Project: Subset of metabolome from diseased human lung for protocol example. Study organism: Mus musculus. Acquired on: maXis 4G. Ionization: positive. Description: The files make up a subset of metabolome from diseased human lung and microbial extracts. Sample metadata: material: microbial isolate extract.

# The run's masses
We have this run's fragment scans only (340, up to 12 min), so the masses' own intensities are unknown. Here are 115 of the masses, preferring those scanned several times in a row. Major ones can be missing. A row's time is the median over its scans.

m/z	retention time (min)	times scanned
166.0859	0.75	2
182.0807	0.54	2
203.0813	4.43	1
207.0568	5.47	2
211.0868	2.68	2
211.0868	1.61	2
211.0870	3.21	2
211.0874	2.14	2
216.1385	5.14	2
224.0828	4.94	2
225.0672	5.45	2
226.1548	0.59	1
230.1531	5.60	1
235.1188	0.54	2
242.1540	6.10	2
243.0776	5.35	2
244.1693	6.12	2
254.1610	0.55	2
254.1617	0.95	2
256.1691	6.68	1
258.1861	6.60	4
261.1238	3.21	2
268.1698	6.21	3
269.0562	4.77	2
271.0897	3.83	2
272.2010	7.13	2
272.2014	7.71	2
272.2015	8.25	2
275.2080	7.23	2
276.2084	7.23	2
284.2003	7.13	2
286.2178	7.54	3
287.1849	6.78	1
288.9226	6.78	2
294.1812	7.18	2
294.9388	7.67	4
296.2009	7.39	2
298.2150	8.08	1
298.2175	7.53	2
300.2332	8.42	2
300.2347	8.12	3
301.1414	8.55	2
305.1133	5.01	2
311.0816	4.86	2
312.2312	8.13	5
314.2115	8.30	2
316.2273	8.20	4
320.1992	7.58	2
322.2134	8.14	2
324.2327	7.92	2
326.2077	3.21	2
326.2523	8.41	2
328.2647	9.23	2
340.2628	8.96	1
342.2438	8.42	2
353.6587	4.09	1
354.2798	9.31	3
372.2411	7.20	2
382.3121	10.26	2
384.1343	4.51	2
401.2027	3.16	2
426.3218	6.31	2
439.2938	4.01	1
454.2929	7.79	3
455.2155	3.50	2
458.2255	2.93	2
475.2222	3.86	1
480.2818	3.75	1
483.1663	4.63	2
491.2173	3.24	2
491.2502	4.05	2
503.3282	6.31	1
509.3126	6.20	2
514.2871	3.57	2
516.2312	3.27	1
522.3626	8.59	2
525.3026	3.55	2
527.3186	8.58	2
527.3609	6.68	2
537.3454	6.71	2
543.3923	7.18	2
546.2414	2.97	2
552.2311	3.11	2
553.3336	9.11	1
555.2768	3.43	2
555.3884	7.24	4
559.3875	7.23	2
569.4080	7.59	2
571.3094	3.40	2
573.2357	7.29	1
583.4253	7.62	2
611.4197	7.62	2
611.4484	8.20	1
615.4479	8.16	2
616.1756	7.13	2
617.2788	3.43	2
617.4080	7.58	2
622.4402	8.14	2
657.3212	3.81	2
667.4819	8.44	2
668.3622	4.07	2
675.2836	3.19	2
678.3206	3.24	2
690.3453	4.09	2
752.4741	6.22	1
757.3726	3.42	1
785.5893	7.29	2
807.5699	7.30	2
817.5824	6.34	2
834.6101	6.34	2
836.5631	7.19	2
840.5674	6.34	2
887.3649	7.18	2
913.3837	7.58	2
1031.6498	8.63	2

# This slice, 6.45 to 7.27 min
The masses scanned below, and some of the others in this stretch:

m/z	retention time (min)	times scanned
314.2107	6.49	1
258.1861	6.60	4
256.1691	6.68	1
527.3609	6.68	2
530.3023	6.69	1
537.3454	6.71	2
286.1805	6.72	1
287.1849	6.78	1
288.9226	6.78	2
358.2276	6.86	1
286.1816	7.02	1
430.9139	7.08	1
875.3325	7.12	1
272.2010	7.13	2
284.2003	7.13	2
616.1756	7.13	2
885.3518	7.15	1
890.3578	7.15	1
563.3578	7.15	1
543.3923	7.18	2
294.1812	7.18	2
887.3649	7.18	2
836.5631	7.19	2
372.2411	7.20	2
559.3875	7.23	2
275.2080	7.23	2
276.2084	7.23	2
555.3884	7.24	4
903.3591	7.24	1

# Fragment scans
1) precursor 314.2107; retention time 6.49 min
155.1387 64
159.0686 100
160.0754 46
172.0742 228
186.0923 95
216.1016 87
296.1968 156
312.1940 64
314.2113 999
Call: Tentative composition C20H28NO2+. Confidence 0.50. Class: Quinolines and derivatives.
Peaks: 314.2113 C20H28NO2+ precursor | 216.1016 C13H14NO2+ (loss of C7H14) | 186.0923 C12H12NO+ | 172.0742 C11H10NO+ | 160.0754 C10H10NO+

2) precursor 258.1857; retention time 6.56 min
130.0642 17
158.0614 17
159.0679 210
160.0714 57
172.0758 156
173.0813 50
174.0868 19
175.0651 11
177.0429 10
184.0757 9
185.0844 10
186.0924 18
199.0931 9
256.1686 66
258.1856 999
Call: [M+H]+ of C17H23NO; best candidate, uncertain: 2-n-octyl-4-hydroxyquinoline, CCCCCCCCc1cc(=O)c2ccccc2[nH]1. Confidence 0.63. Class: Quinolines and derivatives.
Structure candidates for C17H23NO [M+H]+, most likely first: 2-n-octyl-4-hydroxyquinoline, CCCCCCCCc1cc(=O)c2ccccc2[nH]1 (63%) | 2-(6-methylheptyl)-1H-quinolin-4-one, CC(C)CCCCCc1cc(=O)c2ccccc2[nH]1 (5%) | 2-(4-methylheptyl)-1H-quinolin-4-one, CCCC(C)CCCc1cc(=O)c2ccccc2[nH]1 (4%) | none of these (28%)
Peaks: 258.1856 C17H24NO+ precursor | 186.0924 C12H12NO+ (loss of C5H12) | 172.0758 C11H10NO+ (loss of C6H14) | 130.0642 C9H8N+

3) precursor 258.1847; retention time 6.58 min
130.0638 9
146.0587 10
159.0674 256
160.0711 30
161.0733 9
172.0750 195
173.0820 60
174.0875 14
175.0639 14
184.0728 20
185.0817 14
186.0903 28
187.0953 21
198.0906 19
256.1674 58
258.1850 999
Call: [M+H]+ of C17H23NO; best candidate, uncertain: 2-n-octyl-4-hydroxyquinoline, CCCCCCCCc1cc(=O)c2ccccc2[nH]1. Confidence 0.63. Class: Quinolines and derivatives.
Structure candidates for C17H23NO [M+H]+, most likely first: 2-n-octyl-4-hydroxyquinoline, CCCCCCCCc1cc(=O)c2ccccc2[nH]1 (63%) | 2-(6-methylheptyl)-1H-quinolin-4-one, CC(C)CCCCCc1cc(=O)c2ccccc2[nH]1 (5%) | 2-(4-methylheptyl)-1H-quinolin-4-one, CCCC(C)CCCc1cc(=O)c2ccccc2[nH]1 (4%) | none of these (28%)
Peaks: 258.1850 C17H24NO+ precursor | 186.0903 C12H12NO+ (loss of C5H12) | 172.0750 C11H10NO+ (loss of C6H14)

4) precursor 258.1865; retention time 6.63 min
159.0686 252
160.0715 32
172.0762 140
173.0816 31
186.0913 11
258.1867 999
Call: The ion is C17H24NO+. Confidence 0.98. Class: Quinolines and derivatives. This scan alone may not settle the call.
Peaks: 258.1867 C17H24NO+ precursor | 186.0913 C12H12NO+ (loss of C5H12) | 172.0762 C11H10NO+ (loss of C6H14)

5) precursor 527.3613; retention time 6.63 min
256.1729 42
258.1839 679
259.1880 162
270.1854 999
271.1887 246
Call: Tentative composition C35H47N2O2+. Confidence 0.73.
Peaks: 270.1854 C18H24NO+ | 258.1839 C17H24NO+

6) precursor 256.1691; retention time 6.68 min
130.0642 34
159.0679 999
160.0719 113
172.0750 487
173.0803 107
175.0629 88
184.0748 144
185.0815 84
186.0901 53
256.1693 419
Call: The ion is C17H22NO+. Confidence 1.00. Class: Quinolines and derivatives.
Peaks: 256.1693 C17H22NO+ precursor | 186.0901 C12H12NO+ (loss of C5H10) | 184.0748 C12H10NO+ (loss of C5H12) | 172.0750 C11H10NO+ (loss of C6H12)

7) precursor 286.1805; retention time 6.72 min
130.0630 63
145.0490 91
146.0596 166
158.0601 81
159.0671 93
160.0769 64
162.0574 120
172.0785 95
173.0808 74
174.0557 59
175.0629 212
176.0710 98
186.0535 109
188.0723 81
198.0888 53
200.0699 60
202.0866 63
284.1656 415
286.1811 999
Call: Likely formula C18H23NO2 ([M+H]+, ion C18H24NO2+). Confidence 0.96. Class: Quinolines and derivatives.
Structure candidates for C18H23NO2 [M+H]+, most likely first: CCCCCC=CCc1c(C)c(O)c2ccccc2[n+]1[O-] (13%) | 1-hydroxy-2-(non-1-en-1-yl)quinolin-4-one, CCCCCCCC=Cc1cc(=O)c2ccccc2n1O (4%) | 1-hydroxy-2-[(E)-non-2-enyl]quinolin-4-one, CCCCCCC=CCc1cc(=O)c2ccccc2n1O (4%) | none of these (79%)
Peaks: 286.1811 C18H24NO2+ precursor | 202.0866 C12H12NO2+ (loss of C6H12) | 200.0699 C12H10NO2+ (loss of C6H14) | 198.0888 C13H12NO+ (loss of C5H12O) | 186.0535 C11H8NO2+ | 176.0710 C10H10NO2+ | 174.0557 C10H8NO2+ | 160.0769 C10H10NO+ | 158.0601 C10H8NO+ | 146.0596 C9H8NO+

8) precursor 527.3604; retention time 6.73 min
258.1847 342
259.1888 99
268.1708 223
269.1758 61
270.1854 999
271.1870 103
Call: Tentative composition C35H47N2O2+. Confidence 0.73.
Peaks: 270.1854 C18H24NO+ | 268.1708 C18H22NO+ | 258.1847 C17H24NO+

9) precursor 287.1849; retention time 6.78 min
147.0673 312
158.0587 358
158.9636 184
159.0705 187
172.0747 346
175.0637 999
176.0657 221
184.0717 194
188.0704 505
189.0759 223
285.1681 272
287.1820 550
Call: Likely formula C18H23NO2 ([M+H]+, ion C18H24NO2+). What was isolated is the M+1 isotope of that ion. Confidence 0.85.

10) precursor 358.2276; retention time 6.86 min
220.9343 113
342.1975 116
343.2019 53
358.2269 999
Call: Tentative composition C24H28N3+. Confidence 0.88.
Peaks: 358.2269 C24H28N3+ precursor | 342.1975 C23H24N3+ (loss of CH4)

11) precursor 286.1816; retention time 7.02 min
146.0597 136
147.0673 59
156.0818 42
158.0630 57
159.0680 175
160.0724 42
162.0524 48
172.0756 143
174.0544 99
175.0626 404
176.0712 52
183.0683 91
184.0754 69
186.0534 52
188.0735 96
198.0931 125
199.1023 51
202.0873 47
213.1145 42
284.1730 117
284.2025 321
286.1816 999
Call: Likely formula C18H23NO2 ([M+H]+, ion C18H24NO2+). Confidence 0.93. Class: Quinolines and derivatives.
Structure candidates for C18H23NO2 [M+H]+, most likely first: 1-hydroxy-2-(non-1-en-1-yl)quinolin-4-one, CCCCCCCC=Cc1cc(=O)c2ccccc2n1O (40%) | 1-hydroxy-3-methyl-2-[(E)-oct-2-enyl]quinolin-4-one, CCCCCC=CCc1c(C)c(=O)c2ccccc2n1O (18%) | none of these (42%)
Peaks: 286.1816 C18H24NO2+ precursor | 202.0873 C12H12NO2+ (loss of C6H12) | 186.0534 C11H8NO2+ | 184.0754 C12H10NO+ | 176.0712 C10H10NO2+ | 174.0544 C10H8NO2+ | 172.0756 C11H10NO+ | 156.0818 C11H10N+ | 146.0597 C9H8NO+

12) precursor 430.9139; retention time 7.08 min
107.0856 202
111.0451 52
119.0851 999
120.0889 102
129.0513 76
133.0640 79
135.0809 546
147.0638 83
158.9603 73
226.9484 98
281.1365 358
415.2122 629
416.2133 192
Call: By mass alone: 111.0451 C6H7O2+, 107.0856 C8H11+.

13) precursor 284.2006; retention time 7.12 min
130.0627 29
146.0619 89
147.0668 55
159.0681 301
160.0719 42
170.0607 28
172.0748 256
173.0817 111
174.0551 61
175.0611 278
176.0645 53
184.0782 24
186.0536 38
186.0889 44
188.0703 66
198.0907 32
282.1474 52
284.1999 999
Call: Likely formula C19H25NO ([M+H]+, ion C19H26NO+). Confidence 0.84. Class: Quinolines and derivatives.
Structure candidates for C19H25NO [M+H]+, most likely first: CCCCCCCC=CCc1cc(=O)c2ccccc2[nH]1 (in silico) (10%) | none of these (90%)
Peaks: 284.1999 C19H26NO+ precursor | 198.0907 C13H12NO+ (loss of C6H14) | 186.0889 C12H12NO+ (loss of C7H14) | 172.0748 C11H10NO+ | 170.0607 C11H8NO+

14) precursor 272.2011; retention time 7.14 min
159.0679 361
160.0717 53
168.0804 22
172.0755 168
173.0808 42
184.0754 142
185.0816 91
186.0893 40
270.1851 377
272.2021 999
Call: Formula candidates: C18H26NO+ 0.90. Top candidate: [M+H]+ of C18H25NO. If C18H26NO+: fragments: 186.0893 C12H12NO+, 172.0755 C11H10NO+.

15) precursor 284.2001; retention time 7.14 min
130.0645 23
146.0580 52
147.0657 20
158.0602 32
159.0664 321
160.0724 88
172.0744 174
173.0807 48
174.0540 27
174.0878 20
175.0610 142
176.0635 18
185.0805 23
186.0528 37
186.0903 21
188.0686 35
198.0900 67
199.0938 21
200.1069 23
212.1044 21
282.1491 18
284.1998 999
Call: Likely formula C19H25NO ([M+H]+, ion C19H26NO+). Confidence 0.88. Class: Quinolines and derivatives.
Structure candidates for C19H25NO [M+H]+, most likely first: CCCCCCCC=CCc1cc(=O)c2ccccc2[nH]1 (in silico) (10%) | none of these (90%)
Peaks: 284.1998 C19H26NO+ precursor | 212.1044 C14H14NO+ (loss of C5H12) | 200.1069 C13H14NO+ (loss of C6H12) | 198.0900 C13H12NO+ (loss of C6H14) | 186.0903 C12H12NO+ (loss of C7H14) | 172.0744 C11H10NO+ | 158.0602 C10H8NO+ | 146.0580 C9H8NO+ | 130.0645 C9H8N+

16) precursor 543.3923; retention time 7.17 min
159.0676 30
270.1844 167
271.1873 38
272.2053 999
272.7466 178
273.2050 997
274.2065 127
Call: Tentative composition C36H51N2O2+. This ion alone may not settle the call. Some main peaks are unassigned, so the spectrum may be mixed.

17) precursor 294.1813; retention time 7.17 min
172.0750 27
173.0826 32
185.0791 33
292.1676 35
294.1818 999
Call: The ion is C18H25NNaO+. Confidence 0.92. Class: Quinolines and derivatives. This ion alone may not settle the call.
Peaks: 294.1818 C18H25NNaO+ precursor | 172.0750 C11H10NO+

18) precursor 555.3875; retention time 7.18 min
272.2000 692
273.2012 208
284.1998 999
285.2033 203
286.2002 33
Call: Not annotated.

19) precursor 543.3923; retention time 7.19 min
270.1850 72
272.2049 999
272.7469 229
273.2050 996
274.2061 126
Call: Tentative composition C36H51N2O2+. This ion alone may not settle the call. Some main peaks are unassigned, so the spectrum may be mixed.

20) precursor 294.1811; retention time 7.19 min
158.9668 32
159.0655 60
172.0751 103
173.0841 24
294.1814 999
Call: [M+Na]+ of C18H25NO; best candidate, uncertain: 2-Nonylquinolin-4(1h)-One, CCCCCCCCCc1cc(=O)c2ccccc2[nH]1. Confidence 0.56. Class: Quinolines and derivatives. This ion alone may not settle the call.
Peaks: 294.1814 C18H25NNaO+ precursor | 172.0751 C11H10NO+

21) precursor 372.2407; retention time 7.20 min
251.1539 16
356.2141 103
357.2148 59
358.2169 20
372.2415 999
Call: [M]+ of C25H30N3, probably Gentian violet cation, CN(C)c1ccc(C(=C2C=CC(=[N+](C)C)C=C2)c2ccc(N(C)C)cc2)cc1. Confidence 0.87. Class: Benzene and substituted derivatives.
Structure candidates, most likely first: Gentian violet cation, CN(C)c1ccc(C(=C2C=CC(=[N+](C)C)C=C2)c2ccc(N(C)C)cc2)cc1 as [M]+ (87%) | methylrosaniline, CN(C)c1ccc(C(O)(c2ccc(N(C)C)cc2)c2ccc(N(C)C)cc2)cc1 as [M+H-H2O]+ (4%) | none of these (9%)
Peaks: 372.2415 C25H30N3+ precursor | 356.2141 C24H26N3+ (loss of CH4) | 251.1539 C17H19N2+

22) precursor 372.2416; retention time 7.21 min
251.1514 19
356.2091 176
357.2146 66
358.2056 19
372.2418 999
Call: [M]+ of C25H30N3, probably Gentian violet cation, CN(C)c1ccc(C(=C2C=CC(=[N+](C)C)C=C2)c2ccc(N(C)C)cc2)cc1. Confidence 0.88. Class: Benzene and substituted derivatives.
Structure candidates, most likely first: Gentian violet cation, CN(C)c1ccc(C(=C2C=CC(=[N+](C)C)C=C2)c2ccc(N(C)C)cc2)cc1 as [M]+ (88%) | methylrosaniline, CN(C)c1ccc(C(O)(c2ccc(N(C)C)cc2)c2ccc(N(C)C)cc2)cc1 as [M+H-H2O]+ (4%) | none of these (8%)
Peaks: 372.2418 C25H30N3+ precursor | 356.2091 C24H26N3+ (loss of CH4) | 251.1514 C17H19N2+

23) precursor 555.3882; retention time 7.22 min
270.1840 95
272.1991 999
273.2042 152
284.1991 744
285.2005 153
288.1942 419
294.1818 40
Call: Unassigned.

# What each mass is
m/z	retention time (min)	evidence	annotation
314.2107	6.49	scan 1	tentatively C20H28NO2+
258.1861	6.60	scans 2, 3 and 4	tentatively 2-n-octyl-4-hydroxyquinoline, C17H23NO [M+H]+
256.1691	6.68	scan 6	C17H22NO+
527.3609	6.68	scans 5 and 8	tentatively C35H47N2O2+
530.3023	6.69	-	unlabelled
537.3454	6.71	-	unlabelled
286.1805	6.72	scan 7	probably C18H23NO2 [M+H]+
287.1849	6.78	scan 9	perhaps an isotope peak of C18H24NO2+
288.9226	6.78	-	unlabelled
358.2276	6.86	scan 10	tentatively C24H28N3+
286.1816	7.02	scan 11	probably C18H23NO2 [M+H]+
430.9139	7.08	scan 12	unlabelled
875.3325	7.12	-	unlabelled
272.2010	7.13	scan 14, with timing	probably [M+H]+ of the molecule that gives 294.1812 (tentatively 2-Nonylquinolin-4(1h)-One)
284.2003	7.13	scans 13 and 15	probably C19H25NO [M+H]+
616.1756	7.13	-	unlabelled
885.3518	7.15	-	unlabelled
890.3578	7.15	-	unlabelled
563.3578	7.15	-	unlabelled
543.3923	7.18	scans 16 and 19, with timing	probably [2M+H]+ of the molecule that gives 294.1812 (tentatively 2-Nonylquinolin-4(1h)-One)
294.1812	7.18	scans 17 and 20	tentatively 2-Nonylquinolin-4(1h)-One, C18H25NO [M+Na]+
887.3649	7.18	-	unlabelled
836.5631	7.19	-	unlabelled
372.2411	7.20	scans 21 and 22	likely Gentian violet cation, C25H30N3 [M]+, usually a lab contaminant
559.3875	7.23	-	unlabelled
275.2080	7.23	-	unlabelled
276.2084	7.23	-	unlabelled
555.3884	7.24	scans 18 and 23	unlabelled
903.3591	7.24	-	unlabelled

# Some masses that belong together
- At 7.18 min, 3 masses probably come from one molecule, tentatively 2-Nonylquinolin-4(1h)-One (C18H25NO): 294.1812 [M+Na]+, 272.2010 [M+H]+ and 543.3923 [2M+H]+.